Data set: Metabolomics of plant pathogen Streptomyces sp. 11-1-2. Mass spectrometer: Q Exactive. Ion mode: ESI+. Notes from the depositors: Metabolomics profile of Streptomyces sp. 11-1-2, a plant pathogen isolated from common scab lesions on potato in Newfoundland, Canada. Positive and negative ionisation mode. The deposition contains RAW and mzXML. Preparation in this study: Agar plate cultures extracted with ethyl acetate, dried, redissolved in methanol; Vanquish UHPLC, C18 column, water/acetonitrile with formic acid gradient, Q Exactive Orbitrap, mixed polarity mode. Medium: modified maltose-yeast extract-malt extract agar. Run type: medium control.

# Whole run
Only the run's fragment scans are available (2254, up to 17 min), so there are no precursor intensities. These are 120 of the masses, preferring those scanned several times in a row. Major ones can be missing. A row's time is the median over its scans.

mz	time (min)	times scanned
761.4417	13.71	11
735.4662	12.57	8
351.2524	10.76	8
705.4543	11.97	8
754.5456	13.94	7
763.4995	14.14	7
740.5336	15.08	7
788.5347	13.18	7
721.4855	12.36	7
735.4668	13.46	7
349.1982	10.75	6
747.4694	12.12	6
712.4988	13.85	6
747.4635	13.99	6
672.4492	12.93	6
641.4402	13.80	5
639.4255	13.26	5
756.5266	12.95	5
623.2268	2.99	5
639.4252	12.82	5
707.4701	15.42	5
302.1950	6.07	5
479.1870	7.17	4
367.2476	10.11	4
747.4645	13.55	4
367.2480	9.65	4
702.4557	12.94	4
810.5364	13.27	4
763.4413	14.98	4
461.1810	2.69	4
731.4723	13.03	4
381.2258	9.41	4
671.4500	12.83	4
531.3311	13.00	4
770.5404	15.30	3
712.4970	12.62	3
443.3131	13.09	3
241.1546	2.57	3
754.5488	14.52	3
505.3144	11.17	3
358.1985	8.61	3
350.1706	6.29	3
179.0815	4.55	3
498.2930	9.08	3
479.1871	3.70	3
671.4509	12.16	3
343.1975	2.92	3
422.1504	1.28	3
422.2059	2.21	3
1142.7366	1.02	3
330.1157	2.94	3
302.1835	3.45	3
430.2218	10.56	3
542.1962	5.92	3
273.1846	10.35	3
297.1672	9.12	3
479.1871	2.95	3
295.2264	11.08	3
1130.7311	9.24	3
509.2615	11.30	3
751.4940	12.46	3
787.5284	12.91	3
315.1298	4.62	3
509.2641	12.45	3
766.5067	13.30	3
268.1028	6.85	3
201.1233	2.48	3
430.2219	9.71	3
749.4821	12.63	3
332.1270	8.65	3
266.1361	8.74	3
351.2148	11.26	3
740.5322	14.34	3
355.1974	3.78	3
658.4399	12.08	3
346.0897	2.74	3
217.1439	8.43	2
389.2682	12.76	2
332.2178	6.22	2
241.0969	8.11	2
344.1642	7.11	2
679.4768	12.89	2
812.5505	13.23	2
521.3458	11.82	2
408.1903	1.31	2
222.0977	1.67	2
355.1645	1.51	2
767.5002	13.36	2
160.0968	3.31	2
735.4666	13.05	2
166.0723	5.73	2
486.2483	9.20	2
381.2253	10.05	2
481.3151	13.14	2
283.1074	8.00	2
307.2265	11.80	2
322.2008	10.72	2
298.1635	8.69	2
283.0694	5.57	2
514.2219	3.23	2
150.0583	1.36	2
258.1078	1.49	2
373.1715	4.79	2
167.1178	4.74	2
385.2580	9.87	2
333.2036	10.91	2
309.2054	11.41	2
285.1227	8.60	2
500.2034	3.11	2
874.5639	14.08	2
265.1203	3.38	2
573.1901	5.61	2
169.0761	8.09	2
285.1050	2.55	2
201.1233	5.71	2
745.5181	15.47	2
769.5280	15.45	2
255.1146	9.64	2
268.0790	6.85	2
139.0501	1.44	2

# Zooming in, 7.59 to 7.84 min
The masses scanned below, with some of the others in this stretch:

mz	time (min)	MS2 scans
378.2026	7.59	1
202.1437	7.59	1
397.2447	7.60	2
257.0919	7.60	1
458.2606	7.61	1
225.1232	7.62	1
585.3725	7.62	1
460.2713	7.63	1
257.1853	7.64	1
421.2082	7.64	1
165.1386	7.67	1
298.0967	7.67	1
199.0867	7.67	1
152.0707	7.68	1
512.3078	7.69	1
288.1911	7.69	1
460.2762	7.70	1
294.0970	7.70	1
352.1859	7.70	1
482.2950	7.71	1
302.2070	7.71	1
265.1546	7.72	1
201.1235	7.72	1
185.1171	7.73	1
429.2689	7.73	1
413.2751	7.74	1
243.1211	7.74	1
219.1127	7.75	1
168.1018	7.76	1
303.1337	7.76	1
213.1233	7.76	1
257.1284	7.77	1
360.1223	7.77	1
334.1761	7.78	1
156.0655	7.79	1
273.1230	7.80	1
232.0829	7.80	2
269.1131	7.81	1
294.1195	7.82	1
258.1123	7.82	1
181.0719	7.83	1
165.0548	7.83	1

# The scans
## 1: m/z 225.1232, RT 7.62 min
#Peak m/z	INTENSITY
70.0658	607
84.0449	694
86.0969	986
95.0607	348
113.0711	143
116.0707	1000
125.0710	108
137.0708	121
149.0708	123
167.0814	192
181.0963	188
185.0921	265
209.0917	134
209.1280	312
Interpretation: Ion formula probably C11H17N2O3+.
Peaks:
- 70.0658 C4H8N+
- 84.0449 C4H6NO+
- 86.0969 C5H12N+
- 95.0607 C5H7N2+
- 113.0711 C5H9N2O+
- 116.0707 C5H10NO2+
- 125.0710 C6H9N2O+
- 137.0708 C7H9N2O+
- 149.0708 C8H9N2O+
- 167.0814 C8H11N2O2+
- 185.0921 C8H13N2O3+
- 209.0917 C10H13N2O3+

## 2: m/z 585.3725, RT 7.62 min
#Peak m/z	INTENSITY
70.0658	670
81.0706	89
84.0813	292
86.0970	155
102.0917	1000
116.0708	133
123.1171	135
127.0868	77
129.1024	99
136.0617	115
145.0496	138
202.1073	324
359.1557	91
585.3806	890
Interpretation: Fragments with one fitting formula: 145.0496 C6H9O4+, 136.0617 C5H6N5+, 129.1024 C6H13N2O+, 127.0868 C6H11N2O+, 123.1171 C9H15+, 116.0708 C5H10NO2+, 102.0917 C5H12NO+, 86.0970 C5H12N+, 84.0813 C5H10N+. No formula scored well. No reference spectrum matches.

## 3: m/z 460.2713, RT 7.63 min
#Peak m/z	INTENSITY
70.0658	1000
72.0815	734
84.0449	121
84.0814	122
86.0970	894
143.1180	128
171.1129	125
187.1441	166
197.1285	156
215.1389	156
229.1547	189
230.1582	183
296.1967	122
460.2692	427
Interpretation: Fragments with one fitting formula: 171.1129 C8H15N2O2+, 143.1180 C7H15N2O+, 86.0970 C5H12N+, 84.0814 C5H10N+, 84.0449 C4H6NO+. No formula scored well. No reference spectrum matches.

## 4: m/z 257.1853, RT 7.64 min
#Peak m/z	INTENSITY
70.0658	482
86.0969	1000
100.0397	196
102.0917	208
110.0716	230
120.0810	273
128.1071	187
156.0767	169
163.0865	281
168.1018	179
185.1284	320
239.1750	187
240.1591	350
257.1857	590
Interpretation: Neutral losses: NH3 to 240.1591, H2O to 239.1750. Fragments with one fitting formula: 128.1071 C7H14NO+, 102.0917 C5H12NO+, 100.0397 C4H6NO2+, 86.0969 C5H12N+. No formula scored well. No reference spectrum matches.

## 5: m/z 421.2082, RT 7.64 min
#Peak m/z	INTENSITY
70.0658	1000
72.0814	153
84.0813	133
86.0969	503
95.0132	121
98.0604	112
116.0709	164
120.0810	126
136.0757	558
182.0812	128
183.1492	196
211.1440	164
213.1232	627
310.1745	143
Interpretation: Fragments with one fitting formula: 136.0757 C8H10NO+, 120.0810 C8H10N+, 116.0709 C5H10NO2+, 98.0604 C5H8NO+, 95.0132 C5H3O2+, 86.0969 C5H12N+, 84.0813 C5H10N+. No formula scored well. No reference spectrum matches.

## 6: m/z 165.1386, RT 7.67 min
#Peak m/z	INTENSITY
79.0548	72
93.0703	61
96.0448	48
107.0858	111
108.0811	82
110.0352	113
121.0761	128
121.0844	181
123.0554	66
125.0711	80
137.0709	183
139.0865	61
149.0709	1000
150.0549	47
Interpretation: Ion formula probably C10H17N2+. A better scan would help confirm this. Much of the strong signal is not assigned to this ion.

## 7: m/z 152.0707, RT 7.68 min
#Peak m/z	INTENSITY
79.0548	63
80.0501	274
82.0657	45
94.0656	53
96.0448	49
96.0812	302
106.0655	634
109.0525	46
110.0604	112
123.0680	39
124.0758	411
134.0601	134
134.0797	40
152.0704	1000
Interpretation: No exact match. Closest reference: 4-hydroxybenzaldehyde, O=Cc1ccc(O)cc1 ([M+H]+ 123.0441), shifted by +29.0265 (+CH3N). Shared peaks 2, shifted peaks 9. That gives C8H9NO2 ([M+H]+). The scaffold is a hypothesis.
Peaks:
- 79.0548 C6H7+
- 80.0501 C5H6N+
- 82.0657 C5H8N+
- 96.0812 C6H10N+
- 106.0655 C7H8N+
- 124.0758 C7H10NO+
- 134.0601 C8H8NO+
- 152.0704 precursor

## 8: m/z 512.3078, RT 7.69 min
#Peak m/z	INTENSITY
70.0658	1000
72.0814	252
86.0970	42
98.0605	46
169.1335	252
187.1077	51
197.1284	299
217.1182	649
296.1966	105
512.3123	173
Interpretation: Ion C24H42N5O7+, likely [M+H]+ of C24H41N5O7; structure open.
Peaks:
- 70.0658 C4H8N+
- 72.0814 C4H10N+
- 86.0970 C5H12N+
- 98.0605 C5H8NO+
- 169.1335 C9H17N2O+
- 187.1077 C8H15N2O3+
- 197.1284 C10H17N2O2+
- 217.1182 C9H17N2O4+
- 296.1966 C15H26N3O3+
- 512.3123 precursor

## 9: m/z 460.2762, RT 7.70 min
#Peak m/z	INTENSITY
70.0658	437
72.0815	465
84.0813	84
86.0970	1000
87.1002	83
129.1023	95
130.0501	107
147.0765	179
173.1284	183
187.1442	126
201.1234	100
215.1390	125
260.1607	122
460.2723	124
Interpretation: Ion C20H38N5O7+, likely [M+H]+ of C20H37N5O7; structure open.
Peaks:
- 70.0658 C4H8N+
- 72.0815 C4H10N+
- 84.0813 C5H10N+
- 86.0970 C5H12N+
- 129.1023 C6H13N2O+
- 130.0501 C5H8NO3+
- 147.0765 C5H11N2O3+
- 173.1284 C8H17N2O2+
- 187.1442 C9H19N2O2+
- 201.1234 C9H17N2O3+
- 215.1390 C10H19N2O3+
- 260.1607 C11H22N3O4+
- 460.2723 precursor

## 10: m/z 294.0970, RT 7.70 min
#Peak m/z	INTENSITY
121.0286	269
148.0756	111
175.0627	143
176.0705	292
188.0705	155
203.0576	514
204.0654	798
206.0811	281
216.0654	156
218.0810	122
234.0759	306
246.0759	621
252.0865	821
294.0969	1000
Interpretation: The ion is C14H16NO6+.
Peaks:
- 121.0286 C7H5O2+
- 148.0756 C9H10NO+
- 175.0627 C10H9NO2+•
- 176.0705 C10H10NO2+
- 188.0705 C11H10NO2+
- 203.0576 C11H9NO3+•
- 204.0654 C11H10NO3+
- 206.0811 C11H12NO3+
- 216.0654 C12H10NO3+
- 218.0810 C12H12NO3+
- 234.0759 C12H12NO4+
- 246.0759 C13H12NO4+
- 252.0865 C12H14NO5+
- 294.0969 precursor

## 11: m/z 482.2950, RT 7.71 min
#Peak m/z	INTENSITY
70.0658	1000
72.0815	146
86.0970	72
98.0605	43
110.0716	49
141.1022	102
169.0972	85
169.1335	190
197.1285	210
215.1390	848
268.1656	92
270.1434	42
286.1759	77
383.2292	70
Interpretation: Ion C23H40N5O6+, likely [M+H]+ of C23H39N5O6; structure open.
Possible structures for C23H39N5O6 [M+H]+ (probability):
- CC(NC(=O)C(NC(=O)C1CCCN1)C(C)C)C(=O)N1CCCC1C(=O)NC(C(=O)O)C(C)C (in silico), p=0.07
- CC(NC(=O)C1CCCN1C(=O)C(N)C(C)C)C(=O)N1CCCC1C(=O)NC(C(=O)O)C(C)C (in silico), p=0.05
- not listed, p=0.88
Peaks:
- 70.0658 C4H8N+
- 72.0815 C4H10N+
- 86.0970 C5H12N+
- 98.0605 C5H8NO+
- 110.0716 C5H8N3+
- 141.1022 C7H13N2O+
- 169.0972 C8H13N2O2+
- 169.1335 C9H17N2O+
- 197.1285 C10H17N2O2+
- 215.1390 C10H19N2O3+
- 268.1656 C13H22N3O3+
- 286.1759 C13H24N3O4+
- 383.2292 C18H31N4O5+

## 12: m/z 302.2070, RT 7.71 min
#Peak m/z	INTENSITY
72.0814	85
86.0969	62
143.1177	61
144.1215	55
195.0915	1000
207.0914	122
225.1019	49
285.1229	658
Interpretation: Ion C14H28N3O4+, likely [M+H]+ of C14H27N3O4; structure open. Much of the strong signal is not assigned to this ion.

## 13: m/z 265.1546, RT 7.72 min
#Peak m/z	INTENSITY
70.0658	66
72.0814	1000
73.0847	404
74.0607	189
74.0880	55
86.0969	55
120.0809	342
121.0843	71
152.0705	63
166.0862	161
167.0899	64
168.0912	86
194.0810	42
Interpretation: Tentatively Valylphenylalanine, CC(C)C(N)C(=O)NC(Cc1ccccc1)C(=O)O or a related isomer (C14H20N2O3, [M+H]+).
Peaks:
- 70.0658 C4H8N+
- 72.0814 C4H10N+
- 74.0607 C3H8NO+
- 86.0969 C5H12N+
- 120.0809 C8H10N+
- 152.0705 C8H10NO2+
- 166.0862 C9H12NO2+
- 194.0810 C10H12NO3+

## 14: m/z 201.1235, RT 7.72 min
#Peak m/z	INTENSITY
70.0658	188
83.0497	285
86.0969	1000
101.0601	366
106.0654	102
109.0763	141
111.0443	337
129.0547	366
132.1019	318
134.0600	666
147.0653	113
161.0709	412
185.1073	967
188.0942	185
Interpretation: Ion formula probably C9H17N2O3+. Class: Carboxylic acids and derivatives.
Peaks:
- 70.0658 C4H8N+
- 83.0497 C5H7O+
- 86.0969 C5H12N+
- 101.0601 C5H9O2+
- 106.0654 C7H8N+
- 109.0763 C6H9N2+
- 111.0443 C6H7O2+
- 129.0547 C6H9O3+
- 132.1019 C6H14NO2+
- 134.0600 C8H8NO+

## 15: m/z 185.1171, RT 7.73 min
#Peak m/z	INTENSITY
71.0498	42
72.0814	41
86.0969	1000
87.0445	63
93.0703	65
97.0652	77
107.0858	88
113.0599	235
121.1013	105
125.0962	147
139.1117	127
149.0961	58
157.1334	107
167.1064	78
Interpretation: Neutral losses: CH2O2 to 139.1117, C2H4O2 to 125.0962, CH2O2 + H2O to 121.1013. Fragments with one fitting formula: 139.1117 C9H15O+, 125.0962 C8H13O+, 121.1013 C9H13+, 113.0599 C6H9O2+, 107.0858 C8H11+, 97.0652 C6H9O+, 93.0703 C7H9+, 87.0445 C4H7O2+. No formula scored well. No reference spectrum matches.

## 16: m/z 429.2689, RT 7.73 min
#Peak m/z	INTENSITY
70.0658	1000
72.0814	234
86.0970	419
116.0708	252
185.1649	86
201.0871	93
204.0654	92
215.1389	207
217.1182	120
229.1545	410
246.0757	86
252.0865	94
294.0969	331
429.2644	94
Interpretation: Fragments with one fitting formula: 116.0708 C5H10NO2+, 86.0970 C5H12N+. No formula scored well. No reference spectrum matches.

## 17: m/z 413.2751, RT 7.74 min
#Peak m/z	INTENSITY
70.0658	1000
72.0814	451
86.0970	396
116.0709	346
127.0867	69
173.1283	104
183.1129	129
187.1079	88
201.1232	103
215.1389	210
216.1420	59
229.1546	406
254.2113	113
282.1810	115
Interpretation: Fragments with one fitting formula: 173.1283 C8H17N2O2+, 127.0867 C6H11N2O+, 116.0709 C5H10NO2+, 86.0970 C5H12N+. No formula scored well. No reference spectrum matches.

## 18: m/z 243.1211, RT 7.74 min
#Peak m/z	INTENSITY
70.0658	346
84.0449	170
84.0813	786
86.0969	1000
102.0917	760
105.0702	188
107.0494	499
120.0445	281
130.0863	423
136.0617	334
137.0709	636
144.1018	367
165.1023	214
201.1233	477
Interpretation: Fragments with one fitting formula: 165.1023 C9H13N2O+, 137.0709 C7H9N2O+, 136.0617 C5H6N5+, 107.0494 C7H7O+, 105.0702 C8H9+, 102.0917 C5H12NO+, 86.0969 C5H12N+, 84.0813 C5H10N+, 84.0449 C4H6NO+. No formula scored well. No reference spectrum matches.

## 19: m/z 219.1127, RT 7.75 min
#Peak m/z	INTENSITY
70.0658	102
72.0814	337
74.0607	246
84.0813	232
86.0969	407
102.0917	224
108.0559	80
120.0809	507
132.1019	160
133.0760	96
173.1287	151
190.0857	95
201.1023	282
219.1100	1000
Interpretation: Neutral losses: H2O to 201.1023. Fragments with one fitting formula: 133.0760 C8H9N2+, 120.0809 C8H10N+, 102.0917 C5H12NO+, 86.0969 C5H12N+, 84.0813 C5H10N+. No formula scored well. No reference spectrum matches.

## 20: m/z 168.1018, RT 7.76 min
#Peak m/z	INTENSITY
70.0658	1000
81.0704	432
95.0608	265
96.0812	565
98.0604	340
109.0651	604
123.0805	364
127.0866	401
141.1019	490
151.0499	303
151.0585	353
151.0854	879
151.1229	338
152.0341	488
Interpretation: Ion C9H14NO2+, likely [M+H]+ of C9H13NO2; structure open. Much of the strong signal is not assigned to this ion.

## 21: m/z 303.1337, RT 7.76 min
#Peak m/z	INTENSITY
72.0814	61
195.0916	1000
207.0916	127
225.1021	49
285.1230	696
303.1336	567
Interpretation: [M+H]+ of C16H18N2O4; best candidate, uncertain: Aspergillspin B, OCC(O)C(O)CC(O)c1nccc2c1[nH]c1ccccc12. Class: Harmala alkaloids.
Possible structures for C16H18N2O4 [M+H]+ (probability):
- Aspergillspin B, OCC(O)C(O)CC(O)c1nccc2c1[nH]c1ccccc12, p=0.61
- not listed, p=0.39
Peaks:
- 72.0814 C4H10N+
- 195.0916 C13H11N2+
- 207.0916 C14H11N2+
- 225.1021 C14H13N2O+
- 285.1230 C16H17N2O3+
- 303.1336 precursor

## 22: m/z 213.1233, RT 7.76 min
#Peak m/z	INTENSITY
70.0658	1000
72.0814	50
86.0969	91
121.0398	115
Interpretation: Tentatively Pro-Pro, O=C(O)C1CCCN1C(=O)C1CCCN1 or a related isomer (C10H16N2O3, [M+H]+). Class: Carboxylic acids and derivatives.
Peaks:
- 70.0658 C4H8N+
- 72.0814 C4H10N+
- 86.0969 C5H12N+

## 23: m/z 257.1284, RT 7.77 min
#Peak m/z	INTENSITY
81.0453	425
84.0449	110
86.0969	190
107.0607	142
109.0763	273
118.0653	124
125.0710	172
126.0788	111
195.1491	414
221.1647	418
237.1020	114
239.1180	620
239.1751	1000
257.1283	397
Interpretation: Ion formula probably C15H17N2O2+.
Peaks:
- 81.0453 C4H5N2+
- 84.0449 C4H6NO+
- 86.0969 C5H12N+
- 107.0607 C6H7N2+
- 109.0763 C6H9N2+
- 118.0653 C8H8N+
- 125.0710 C6H9N2O+
- 239.1180 C15H15N2O+
- 257.1283 precursor

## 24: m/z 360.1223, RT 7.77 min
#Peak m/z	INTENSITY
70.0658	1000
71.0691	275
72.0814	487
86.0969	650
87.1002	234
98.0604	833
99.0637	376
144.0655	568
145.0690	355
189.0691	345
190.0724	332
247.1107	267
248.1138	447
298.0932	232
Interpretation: Tentatively Isopenicillin N, CC1(C)SC2C(NC(=O)CCCC(N)C(=O)O)C(=O)N2C1C(=O)O or a related isomer (C14H21N3O6S, [M+H]+).
Possible structures for C14H21N3O6S [M+H]+ (probability):
- Isopenicillin N, CC1(C)SC2C(NC(=O)CCCC(N)C(=O)O)C(=O)N2C1C(=O)O, p=0.42
- not listed, p=0.58
Peaks:
- 70.0658 C4H8N+
- 72.0814 C4H10N+
- 86.0969 C5H12N+
- 98.0604 C5H8NO+
- 144.0655 C6H10NO3+
- 145.0690 C7H13OS+
- 189.0691 C7H13N2O2S+
- 247.1107 C10H19N2O3S+
- 248.1138 C10H18NO6+

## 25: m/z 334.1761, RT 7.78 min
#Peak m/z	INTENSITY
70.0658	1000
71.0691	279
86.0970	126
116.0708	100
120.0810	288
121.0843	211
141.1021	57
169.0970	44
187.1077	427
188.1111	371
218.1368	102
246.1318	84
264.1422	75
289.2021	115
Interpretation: Ion C17H24N3O4+, likely [M+H]+ of C17H23N3O4; structure open.
Peaks:
- 70.0658 C4H8N+
- 86.0970 C5H12N+
- 116.0708 C5H10NO2+
- 120.0810 C8H10N+
- 141.1021 C7H13N2O+
- 169.0970 C8H13N2O2+
- 187.1077 C8H15N2O3+

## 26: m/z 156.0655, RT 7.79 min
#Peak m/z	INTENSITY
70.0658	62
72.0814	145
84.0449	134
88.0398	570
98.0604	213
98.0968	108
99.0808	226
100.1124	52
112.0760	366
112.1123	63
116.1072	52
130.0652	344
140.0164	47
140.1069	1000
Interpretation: The ion is C7H10NO3+. Much of the strong signal is not assigned to this ion.

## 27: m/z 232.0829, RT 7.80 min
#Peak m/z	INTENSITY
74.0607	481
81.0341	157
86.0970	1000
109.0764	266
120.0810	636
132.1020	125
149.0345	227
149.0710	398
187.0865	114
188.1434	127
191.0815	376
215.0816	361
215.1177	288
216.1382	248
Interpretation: Fragments with one fitting formula: 109.0764 C6H9N2+, 86.0970 C5H12N+, 81.0341 C5H5O+. No formula scored well. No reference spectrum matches.

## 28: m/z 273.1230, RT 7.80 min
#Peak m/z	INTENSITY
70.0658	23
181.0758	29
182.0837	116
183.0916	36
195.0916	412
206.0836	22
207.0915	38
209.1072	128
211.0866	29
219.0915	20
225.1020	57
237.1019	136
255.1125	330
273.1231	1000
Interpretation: Ion C15H17N2O3+, likely [M+H]+ of C15H16N2O3; structure open.
Possible structures for C15H16N2O3 [M+H]+ (probability):
- OCC(O)C(O)Cc1nccc2c1[nH]c1ccccc12 (in silico), p=0.19
- 4-(9H-Pyrido[3,4-b]indol-1-yl)-1,2,4-butanetriol, OCC(O)CC(O)c1nccc2c1[nH]c1ccccc12, p=0.04
- not listed, p=0.77
Peaks:
- 70.0658 C4H8N+
- 181.0758 C12H9N2+
- 182.0837 C12H10N2+•
- 183.0916 C12H11N2+
- 195.0916 C13H11N2+
- 207.0915 C14H11N2+
- 209.1072 C14H13N2+
- 211.0866 C13H11N2O+
- 219.0915 C15H11N2+
- 225.1020 C14H13N2O+
- 237.1019 C15H13N2O+
- 255.1125 C15H15N2O2+
- 273.1231 precursor

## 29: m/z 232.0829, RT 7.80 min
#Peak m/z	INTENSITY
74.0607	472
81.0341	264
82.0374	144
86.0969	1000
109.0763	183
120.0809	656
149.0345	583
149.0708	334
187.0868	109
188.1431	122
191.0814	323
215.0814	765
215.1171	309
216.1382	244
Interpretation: Fragments with one fitting formula: 149.0708 C8H9N2O+, 109.0763 C6H9N2+, 86.0969 C5H12N+, 81.0341 C5H5O+. No formula scored well. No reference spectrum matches.

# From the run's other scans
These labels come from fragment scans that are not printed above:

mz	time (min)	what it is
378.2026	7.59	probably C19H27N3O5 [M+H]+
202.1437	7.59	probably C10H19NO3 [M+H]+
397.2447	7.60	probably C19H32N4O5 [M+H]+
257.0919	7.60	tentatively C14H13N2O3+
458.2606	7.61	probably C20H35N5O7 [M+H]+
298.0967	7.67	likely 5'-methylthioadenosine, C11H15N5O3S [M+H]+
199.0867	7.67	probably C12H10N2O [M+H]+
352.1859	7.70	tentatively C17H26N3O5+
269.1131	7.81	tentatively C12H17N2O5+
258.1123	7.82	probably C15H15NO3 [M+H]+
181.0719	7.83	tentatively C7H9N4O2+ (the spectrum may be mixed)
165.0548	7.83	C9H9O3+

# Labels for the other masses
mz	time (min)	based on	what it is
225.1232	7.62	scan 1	tentatively C11H17N2O3+
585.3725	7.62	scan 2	unknown
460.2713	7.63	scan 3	unknown
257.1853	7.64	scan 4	unknown
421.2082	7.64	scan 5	unknown
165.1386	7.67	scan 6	tentatively C10H17N2+ (the spectrum may be mixed)
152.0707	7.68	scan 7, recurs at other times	probably C8H9NO2 [M+H]+ (perhaps background, or a peak's tail)
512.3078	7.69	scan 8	probably C24H41N5O7 [M+H]+
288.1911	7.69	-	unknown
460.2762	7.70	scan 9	probably C20H37N5O7 [M+H]+
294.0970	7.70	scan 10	C14H16NO6+
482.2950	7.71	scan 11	probably C23H39N5O6 [M+H]+
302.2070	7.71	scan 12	probably C14H27N3O4 [M+H]+ (the spectrum may be mixed)
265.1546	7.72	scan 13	tentatively Valylphenylalanine or an isomer, C14H20N2O3 [M+H]+
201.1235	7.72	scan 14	tentatively C9H17N2O3+
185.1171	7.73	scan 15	unknown
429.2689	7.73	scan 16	unknown
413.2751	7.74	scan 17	unknown
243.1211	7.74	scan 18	unknown
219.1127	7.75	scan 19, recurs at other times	unknown (perhaps background, or a peak's tail)
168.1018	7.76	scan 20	probably C9H13NO2 [M+H]+ (the spectrum may be mixed)
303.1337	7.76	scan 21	tentatively Aspergillspin B, C16H18N2O4 [M+H]+
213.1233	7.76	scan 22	tentatively Pro-Pro or an isomer, C10H16N2O3 [M+H]+
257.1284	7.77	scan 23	tentatively C15H17N2O2+
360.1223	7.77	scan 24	tentatively Isopenicillin N or an isomer, C14H21N3O6S [M+H]+
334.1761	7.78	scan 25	probably C17H23N3O4 [M+H]+
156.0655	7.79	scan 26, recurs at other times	probably C7H10NO3+ (the spectrum may be mixed) (perhaps background, or a peak's tail)
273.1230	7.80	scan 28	probably C15H16N2O3 [M+H]+
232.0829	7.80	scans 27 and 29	unknown
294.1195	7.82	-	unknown